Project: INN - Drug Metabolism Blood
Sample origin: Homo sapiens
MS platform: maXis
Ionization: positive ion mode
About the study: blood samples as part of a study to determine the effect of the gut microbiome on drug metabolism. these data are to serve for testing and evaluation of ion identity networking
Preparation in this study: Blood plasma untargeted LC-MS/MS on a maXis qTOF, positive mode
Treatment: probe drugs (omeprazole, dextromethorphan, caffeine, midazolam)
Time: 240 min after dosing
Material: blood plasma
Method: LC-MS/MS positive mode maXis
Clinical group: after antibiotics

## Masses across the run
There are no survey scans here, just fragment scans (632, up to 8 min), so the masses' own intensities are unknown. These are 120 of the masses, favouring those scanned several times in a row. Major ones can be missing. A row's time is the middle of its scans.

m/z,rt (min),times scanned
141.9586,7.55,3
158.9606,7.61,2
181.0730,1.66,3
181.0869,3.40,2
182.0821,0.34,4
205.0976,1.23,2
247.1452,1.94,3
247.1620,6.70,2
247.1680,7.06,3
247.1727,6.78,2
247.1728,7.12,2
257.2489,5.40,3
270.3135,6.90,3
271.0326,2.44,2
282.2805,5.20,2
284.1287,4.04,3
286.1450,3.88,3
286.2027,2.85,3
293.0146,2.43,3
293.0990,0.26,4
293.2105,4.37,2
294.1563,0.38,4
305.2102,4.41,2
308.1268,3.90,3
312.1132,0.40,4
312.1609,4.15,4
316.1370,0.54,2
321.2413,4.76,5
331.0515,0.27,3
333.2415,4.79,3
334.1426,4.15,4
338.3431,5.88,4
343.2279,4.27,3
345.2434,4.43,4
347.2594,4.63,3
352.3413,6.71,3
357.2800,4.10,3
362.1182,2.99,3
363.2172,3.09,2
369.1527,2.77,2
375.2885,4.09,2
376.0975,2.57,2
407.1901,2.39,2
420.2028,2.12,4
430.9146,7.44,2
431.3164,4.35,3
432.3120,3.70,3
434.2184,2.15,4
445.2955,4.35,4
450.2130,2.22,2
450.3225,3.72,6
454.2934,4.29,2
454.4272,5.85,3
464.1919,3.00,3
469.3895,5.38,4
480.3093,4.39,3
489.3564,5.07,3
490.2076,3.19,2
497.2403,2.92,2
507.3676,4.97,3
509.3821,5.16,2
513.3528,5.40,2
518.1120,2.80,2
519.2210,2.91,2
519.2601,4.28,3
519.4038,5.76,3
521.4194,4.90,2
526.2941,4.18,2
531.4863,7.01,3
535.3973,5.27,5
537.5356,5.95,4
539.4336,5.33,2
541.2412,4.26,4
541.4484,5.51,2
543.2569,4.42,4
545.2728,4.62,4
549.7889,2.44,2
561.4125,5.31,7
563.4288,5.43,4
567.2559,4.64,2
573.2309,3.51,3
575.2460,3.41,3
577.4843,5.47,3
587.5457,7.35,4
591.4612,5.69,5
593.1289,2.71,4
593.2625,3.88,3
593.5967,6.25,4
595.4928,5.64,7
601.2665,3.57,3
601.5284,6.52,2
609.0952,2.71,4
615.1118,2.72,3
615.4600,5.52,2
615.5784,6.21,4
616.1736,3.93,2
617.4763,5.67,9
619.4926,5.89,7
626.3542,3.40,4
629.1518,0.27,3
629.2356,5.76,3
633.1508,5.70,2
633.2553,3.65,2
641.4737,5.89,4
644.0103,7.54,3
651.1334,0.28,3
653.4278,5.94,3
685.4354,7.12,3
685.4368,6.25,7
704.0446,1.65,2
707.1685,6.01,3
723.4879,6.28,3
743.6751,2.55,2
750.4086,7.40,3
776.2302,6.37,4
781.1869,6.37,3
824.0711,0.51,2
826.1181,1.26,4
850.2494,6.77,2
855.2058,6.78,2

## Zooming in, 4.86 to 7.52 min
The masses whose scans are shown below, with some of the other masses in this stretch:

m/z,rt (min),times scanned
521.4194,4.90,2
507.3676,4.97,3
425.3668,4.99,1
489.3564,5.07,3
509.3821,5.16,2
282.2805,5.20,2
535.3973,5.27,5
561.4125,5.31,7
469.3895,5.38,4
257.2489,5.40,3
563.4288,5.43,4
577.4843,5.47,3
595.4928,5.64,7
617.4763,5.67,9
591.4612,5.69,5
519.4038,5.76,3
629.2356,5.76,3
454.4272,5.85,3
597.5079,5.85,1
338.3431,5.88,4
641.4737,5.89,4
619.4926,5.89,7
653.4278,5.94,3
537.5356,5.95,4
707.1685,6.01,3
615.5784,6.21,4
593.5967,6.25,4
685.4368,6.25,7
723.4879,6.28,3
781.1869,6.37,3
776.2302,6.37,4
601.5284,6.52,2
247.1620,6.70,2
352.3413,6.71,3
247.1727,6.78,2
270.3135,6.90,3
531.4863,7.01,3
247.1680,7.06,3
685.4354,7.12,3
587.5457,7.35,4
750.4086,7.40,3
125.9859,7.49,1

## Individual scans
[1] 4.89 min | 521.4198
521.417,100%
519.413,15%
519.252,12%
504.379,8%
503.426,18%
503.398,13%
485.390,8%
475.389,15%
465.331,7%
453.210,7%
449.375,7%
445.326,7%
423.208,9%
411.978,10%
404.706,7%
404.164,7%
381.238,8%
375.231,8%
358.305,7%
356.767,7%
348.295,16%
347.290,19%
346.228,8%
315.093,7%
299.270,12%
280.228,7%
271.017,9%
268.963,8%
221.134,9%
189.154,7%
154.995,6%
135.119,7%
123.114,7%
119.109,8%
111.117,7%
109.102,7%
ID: Tentative composition C32H57O5+. A better scan would help confirm this.

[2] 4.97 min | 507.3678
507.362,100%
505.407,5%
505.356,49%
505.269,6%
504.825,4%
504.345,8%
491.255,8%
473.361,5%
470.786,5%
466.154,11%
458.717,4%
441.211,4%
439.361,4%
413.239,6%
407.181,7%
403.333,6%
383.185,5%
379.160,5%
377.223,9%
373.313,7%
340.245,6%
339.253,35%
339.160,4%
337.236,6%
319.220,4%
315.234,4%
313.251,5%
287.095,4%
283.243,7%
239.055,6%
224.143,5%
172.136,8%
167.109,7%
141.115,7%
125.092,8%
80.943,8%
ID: Tentative composition C28H52NaO6+. A better scan would help confirm this.

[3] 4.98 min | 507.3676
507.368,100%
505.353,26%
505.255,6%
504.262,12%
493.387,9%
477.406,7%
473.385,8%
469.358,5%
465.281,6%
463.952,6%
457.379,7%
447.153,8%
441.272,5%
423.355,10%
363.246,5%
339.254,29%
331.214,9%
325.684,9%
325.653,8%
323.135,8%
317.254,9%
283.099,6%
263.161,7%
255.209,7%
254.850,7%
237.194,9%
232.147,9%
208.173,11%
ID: Tentative composition C28H52NaO6+. A better scan would help confirm this.

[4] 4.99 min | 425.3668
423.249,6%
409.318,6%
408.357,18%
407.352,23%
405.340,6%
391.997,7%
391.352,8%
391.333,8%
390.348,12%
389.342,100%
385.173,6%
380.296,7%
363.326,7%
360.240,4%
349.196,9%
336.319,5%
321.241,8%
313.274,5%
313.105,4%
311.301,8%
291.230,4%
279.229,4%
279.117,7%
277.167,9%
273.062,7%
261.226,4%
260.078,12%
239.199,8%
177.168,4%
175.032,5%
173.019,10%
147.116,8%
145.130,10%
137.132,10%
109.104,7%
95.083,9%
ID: C26H49O4+; most likely C26H48O4 as [M+H]+. No structure assigned. A better scan would help confirm this. (p = 0.80).
Assigned peaks:
137.132: C10H17+
147.116: C11H15+
239.199: C15H27O2+
313.274: C19H37O3+
363.326: C24H43O2+
389.342: C26H45O2+
407.352: C26H47O3+

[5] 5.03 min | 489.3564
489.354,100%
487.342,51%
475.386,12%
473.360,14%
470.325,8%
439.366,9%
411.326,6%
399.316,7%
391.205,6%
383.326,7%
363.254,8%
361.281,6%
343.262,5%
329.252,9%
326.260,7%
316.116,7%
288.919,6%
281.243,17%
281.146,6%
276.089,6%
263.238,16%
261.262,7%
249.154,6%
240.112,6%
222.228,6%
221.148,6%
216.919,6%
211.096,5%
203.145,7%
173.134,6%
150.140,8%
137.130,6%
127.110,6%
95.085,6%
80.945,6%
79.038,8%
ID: The ion is C30H49O5+. A better scan would help confirm this.

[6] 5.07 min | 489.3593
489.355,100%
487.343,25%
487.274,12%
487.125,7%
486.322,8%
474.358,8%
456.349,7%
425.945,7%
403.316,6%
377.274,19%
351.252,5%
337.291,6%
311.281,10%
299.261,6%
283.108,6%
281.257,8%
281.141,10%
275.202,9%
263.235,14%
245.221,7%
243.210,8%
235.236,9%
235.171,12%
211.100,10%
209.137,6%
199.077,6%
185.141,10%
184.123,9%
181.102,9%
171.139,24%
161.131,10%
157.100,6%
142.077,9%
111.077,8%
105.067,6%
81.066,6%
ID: The ion is C30H49O5+. A better scan would help confirm this.

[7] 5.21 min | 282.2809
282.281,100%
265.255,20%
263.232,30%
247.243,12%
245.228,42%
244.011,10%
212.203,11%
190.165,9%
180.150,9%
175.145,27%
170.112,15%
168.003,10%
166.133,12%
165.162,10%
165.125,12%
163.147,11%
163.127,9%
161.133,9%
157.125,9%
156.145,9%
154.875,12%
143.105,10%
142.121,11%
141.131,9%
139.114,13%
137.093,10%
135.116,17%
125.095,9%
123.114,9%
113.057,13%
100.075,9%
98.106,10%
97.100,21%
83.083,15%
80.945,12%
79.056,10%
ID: The ion is C18H36NO+. A better scan would help confirm this. Some main peaks are unassigned, so the spectrum may be mixed.

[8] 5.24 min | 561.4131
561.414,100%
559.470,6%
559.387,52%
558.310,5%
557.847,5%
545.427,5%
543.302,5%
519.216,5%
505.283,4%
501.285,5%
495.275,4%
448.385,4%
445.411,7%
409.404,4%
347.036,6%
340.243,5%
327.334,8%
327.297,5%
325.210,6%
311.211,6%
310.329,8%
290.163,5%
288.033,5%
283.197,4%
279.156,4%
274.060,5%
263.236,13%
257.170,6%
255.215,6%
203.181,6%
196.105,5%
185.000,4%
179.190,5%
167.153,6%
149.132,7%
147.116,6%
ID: Tentative composition C32H58NaO6+. A better scan would help confirm this.

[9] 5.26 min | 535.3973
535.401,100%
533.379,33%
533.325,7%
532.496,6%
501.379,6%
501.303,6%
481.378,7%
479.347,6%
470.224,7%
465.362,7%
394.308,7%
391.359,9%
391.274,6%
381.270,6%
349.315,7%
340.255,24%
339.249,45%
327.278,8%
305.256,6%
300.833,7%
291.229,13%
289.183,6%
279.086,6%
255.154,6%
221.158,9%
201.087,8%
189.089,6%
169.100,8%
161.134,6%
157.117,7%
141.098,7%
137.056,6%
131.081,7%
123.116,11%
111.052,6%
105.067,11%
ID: Tentative composition C32H55O6+. A better scan would help confirm this.

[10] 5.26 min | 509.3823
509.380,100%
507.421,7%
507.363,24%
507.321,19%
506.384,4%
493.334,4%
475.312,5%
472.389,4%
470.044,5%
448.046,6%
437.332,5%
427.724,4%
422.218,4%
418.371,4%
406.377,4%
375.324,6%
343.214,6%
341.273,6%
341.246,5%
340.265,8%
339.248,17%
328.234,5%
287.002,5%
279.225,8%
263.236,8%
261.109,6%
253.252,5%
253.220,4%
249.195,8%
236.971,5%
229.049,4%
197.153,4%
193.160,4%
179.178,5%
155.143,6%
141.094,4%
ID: Tentative composition C30H53O6+. A better scan would help confirm this.

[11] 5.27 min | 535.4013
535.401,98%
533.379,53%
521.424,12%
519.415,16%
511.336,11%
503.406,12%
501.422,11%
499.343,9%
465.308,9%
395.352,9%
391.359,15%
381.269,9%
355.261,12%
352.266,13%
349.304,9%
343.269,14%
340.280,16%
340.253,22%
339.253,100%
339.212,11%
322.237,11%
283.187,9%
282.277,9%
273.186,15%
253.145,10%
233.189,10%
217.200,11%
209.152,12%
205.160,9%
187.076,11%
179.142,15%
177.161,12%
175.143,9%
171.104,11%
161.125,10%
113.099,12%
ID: Tentative composition C32H55O6+. A better scan would help confirm this.

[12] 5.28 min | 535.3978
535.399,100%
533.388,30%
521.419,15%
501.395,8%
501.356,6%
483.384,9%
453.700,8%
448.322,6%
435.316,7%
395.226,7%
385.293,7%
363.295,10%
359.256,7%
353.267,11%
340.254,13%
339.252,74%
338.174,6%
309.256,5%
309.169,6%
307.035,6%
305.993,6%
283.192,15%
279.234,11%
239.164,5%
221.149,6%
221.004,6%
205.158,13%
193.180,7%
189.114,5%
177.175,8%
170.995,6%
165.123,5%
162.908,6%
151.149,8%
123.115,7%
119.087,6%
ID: Tentative composition C32H55O6+. A better scan would help confirm this. (p = 0.74).
Assigned peaks:
119.087: C9H11+
123.115: C9H15+
151.149: C11H19+
189.114: C9H17O4+
205.158: C14H21O+
239.164: C14H23O3+
279.234: C18H31O2+
283.192: C16H27O4+
309.169: C17H25O5+
339.252: C20H35O4+
353.267: C21H37O4+
359.256: C23H35O3+
385.293: C22H41O5+
501.356: C31H49O5+
535.399: C32H55O6+ precursor

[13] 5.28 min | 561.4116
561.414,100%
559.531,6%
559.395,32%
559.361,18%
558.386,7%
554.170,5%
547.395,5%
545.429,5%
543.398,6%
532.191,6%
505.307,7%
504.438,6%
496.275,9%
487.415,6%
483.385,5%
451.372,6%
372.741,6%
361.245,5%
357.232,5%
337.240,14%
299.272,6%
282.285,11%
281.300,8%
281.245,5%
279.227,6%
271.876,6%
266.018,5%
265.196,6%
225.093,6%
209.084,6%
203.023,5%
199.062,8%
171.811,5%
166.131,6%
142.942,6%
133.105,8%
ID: Tentative composition C32H58NaO6+. A better scan would help confirm this.

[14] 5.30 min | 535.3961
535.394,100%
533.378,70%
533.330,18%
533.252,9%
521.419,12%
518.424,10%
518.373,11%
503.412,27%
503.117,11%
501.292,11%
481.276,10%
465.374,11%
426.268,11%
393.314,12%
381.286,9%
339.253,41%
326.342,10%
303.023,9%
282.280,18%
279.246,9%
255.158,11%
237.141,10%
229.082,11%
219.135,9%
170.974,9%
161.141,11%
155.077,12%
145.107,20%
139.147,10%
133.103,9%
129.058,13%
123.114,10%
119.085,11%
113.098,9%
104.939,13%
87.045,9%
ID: Tentative composition C32H55O6+. A better scan would help confirm this. Some main peaks are unassigned, so the spectrum may be mixed.

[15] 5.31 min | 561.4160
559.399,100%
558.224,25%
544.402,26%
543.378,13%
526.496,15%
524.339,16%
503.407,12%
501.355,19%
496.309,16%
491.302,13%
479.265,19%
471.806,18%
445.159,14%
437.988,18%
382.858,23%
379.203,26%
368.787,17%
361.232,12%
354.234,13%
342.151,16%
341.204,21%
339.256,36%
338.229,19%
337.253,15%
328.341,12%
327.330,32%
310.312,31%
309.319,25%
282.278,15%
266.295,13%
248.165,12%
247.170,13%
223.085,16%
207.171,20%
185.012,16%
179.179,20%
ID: Tentative composition C32H58NaO6+. A better scan would help confirm this.

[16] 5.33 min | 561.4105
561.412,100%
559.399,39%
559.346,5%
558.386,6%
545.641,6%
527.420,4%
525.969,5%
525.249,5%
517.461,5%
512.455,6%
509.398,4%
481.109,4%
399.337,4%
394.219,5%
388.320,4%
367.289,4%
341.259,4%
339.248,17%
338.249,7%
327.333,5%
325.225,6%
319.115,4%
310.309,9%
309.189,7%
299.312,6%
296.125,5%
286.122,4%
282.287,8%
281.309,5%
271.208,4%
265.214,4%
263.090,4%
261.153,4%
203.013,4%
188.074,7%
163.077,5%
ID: Tentative composition C32H58NaO6+. A better scan would help confirm this.

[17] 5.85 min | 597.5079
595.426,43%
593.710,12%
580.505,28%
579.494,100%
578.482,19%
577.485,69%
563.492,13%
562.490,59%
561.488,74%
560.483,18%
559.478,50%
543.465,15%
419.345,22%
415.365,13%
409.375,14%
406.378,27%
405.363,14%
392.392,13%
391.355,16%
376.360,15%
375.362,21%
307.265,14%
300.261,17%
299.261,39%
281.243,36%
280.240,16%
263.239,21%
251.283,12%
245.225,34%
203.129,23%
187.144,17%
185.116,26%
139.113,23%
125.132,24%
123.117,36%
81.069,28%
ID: Tentative composition C36H69O6+. (p = 0.53).
Assigned peaks:
81.069: C6H9+
123.117: C9H15+
125.132: C9H17+
139.113: C9H15O+
185.116: C10H17O3+
203.129: C10H19O4+
245.225: C18H29+
263.239: C18H31O+
299.261: C18H35O3+
307.265: C20H35O2+
375.362: C26H47O+
391.355: C26H47O2+
543.465: C32H63O6+
561.488: C36H65O4+
579.494: C36H67O5+

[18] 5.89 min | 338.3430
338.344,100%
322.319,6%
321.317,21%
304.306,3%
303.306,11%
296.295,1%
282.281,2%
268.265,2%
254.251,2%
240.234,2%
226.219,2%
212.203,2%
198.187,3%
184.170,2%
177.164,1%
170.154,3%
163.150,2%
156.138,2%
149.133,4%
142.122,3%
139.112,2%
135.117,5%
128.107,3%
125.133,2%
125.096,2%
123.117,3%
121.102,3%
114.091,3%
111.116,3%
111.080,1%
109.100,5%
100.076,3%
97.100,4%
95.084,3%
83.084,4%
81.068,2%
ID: [M+H]+ of FA 22:1 amide, C22H43NO. (p = 0.96).
Assigned peaks:
83.084: C6H11+
95.084: C7H11+
97.100: C7H13+
100.076: C5H10NO+
109.100: C8H13+
111.080: C7H11O+
111.116: C8H15+
114.091: C6H12NO+
121.102: C9H13+
123.117: C9H15+
125.096: C8H13O+
125.133: C9H17+
128.107: C7H14NO+
135.117: C10H15+
139.112: C9H15O+
142.122: C8H16NO+
149.133: C11H17+
156.138: C9H18NO+
170.154: C10H20NO+
177.164: C13H21+
184.170: C11H22NO+
198.187: C12H24NO+
212.203: C13H26NO+
226.219: C14H28NO+
240.234: C15H30NO+
268.265: C17H34NO+
282.281: C18H36NO+
296.295: C19H38NO+
303.306: C22H39+
321.317: C22H41O+
338.344: C22H44NO+ precursor

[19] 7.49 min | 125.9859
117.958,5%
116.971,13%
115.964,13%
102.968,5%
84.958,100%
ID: Likely inorganic or metal-containing ion. (p = 0.80)

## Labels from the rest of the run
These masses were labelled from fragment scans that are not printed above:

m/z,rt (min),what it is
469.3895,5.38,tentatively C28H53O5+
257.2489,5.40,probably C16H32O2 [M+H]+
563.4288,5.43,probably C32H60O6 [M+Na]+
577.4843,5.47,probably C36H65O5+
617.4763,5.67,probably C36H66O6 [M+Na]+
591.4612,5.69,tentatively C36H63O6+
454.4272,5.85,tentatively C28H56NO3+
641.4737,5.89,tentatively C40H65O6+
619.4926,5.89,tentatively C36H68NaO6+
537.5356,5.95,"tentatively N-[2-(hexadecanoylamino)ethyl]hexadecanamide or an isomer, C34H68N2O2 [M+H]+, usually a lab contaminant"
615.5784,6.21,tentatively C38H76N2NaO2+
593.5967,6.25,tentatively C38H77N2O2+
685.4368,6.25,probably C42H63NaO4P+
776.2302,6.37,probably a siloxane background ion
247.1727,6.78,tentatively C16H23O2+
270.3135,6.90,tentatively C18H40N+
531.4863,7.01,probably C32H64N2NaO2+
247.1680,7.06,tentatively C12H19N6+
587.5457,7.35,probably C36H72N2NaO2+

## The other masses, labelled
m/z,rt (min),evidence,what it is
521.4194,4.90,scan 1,tentatively C32H57O5+
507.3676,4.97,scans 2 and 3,tentatively C28H52NaO6+
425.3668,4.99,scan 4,probably C26H48O4 [M+H]+
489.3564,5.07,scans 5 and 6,probably C30H49O5+
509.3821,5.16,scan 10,tentatively C30H53O6+
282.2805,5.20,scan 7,probably C18H36NO+ (the spectrum may be mixed)
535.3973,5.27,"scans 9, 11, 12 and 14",tentatively C32H55O6+
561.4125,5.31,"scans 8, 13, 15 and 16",tentatively C32H58NaO6+
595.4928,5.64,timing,probably [M+H]+ of the molecule that gives 617.4763 (C36H66O6)
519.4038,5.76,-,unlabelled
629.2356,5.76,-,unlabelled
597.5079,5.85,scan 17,tentatively C36H69O6+
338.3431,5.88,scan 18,"FA 22:1 amide, C22H43NO [M+H]+, usually a lab contaminant"
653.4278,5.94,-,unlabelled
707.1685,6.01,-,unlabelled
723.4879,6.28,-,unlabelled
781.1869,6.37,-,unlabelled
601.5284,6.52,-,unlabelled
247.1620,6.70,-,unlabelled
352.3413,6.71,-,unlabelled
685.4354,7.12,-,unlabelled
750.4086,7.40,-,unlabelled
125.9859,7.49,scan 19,probably an inorganic or metal-containing ion

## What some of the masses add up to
- At 5.67 min, 2 masses probably come from one molecule, C36H66O6: 617.4763 [M+Na]+ and 595.4928 [M+H]+.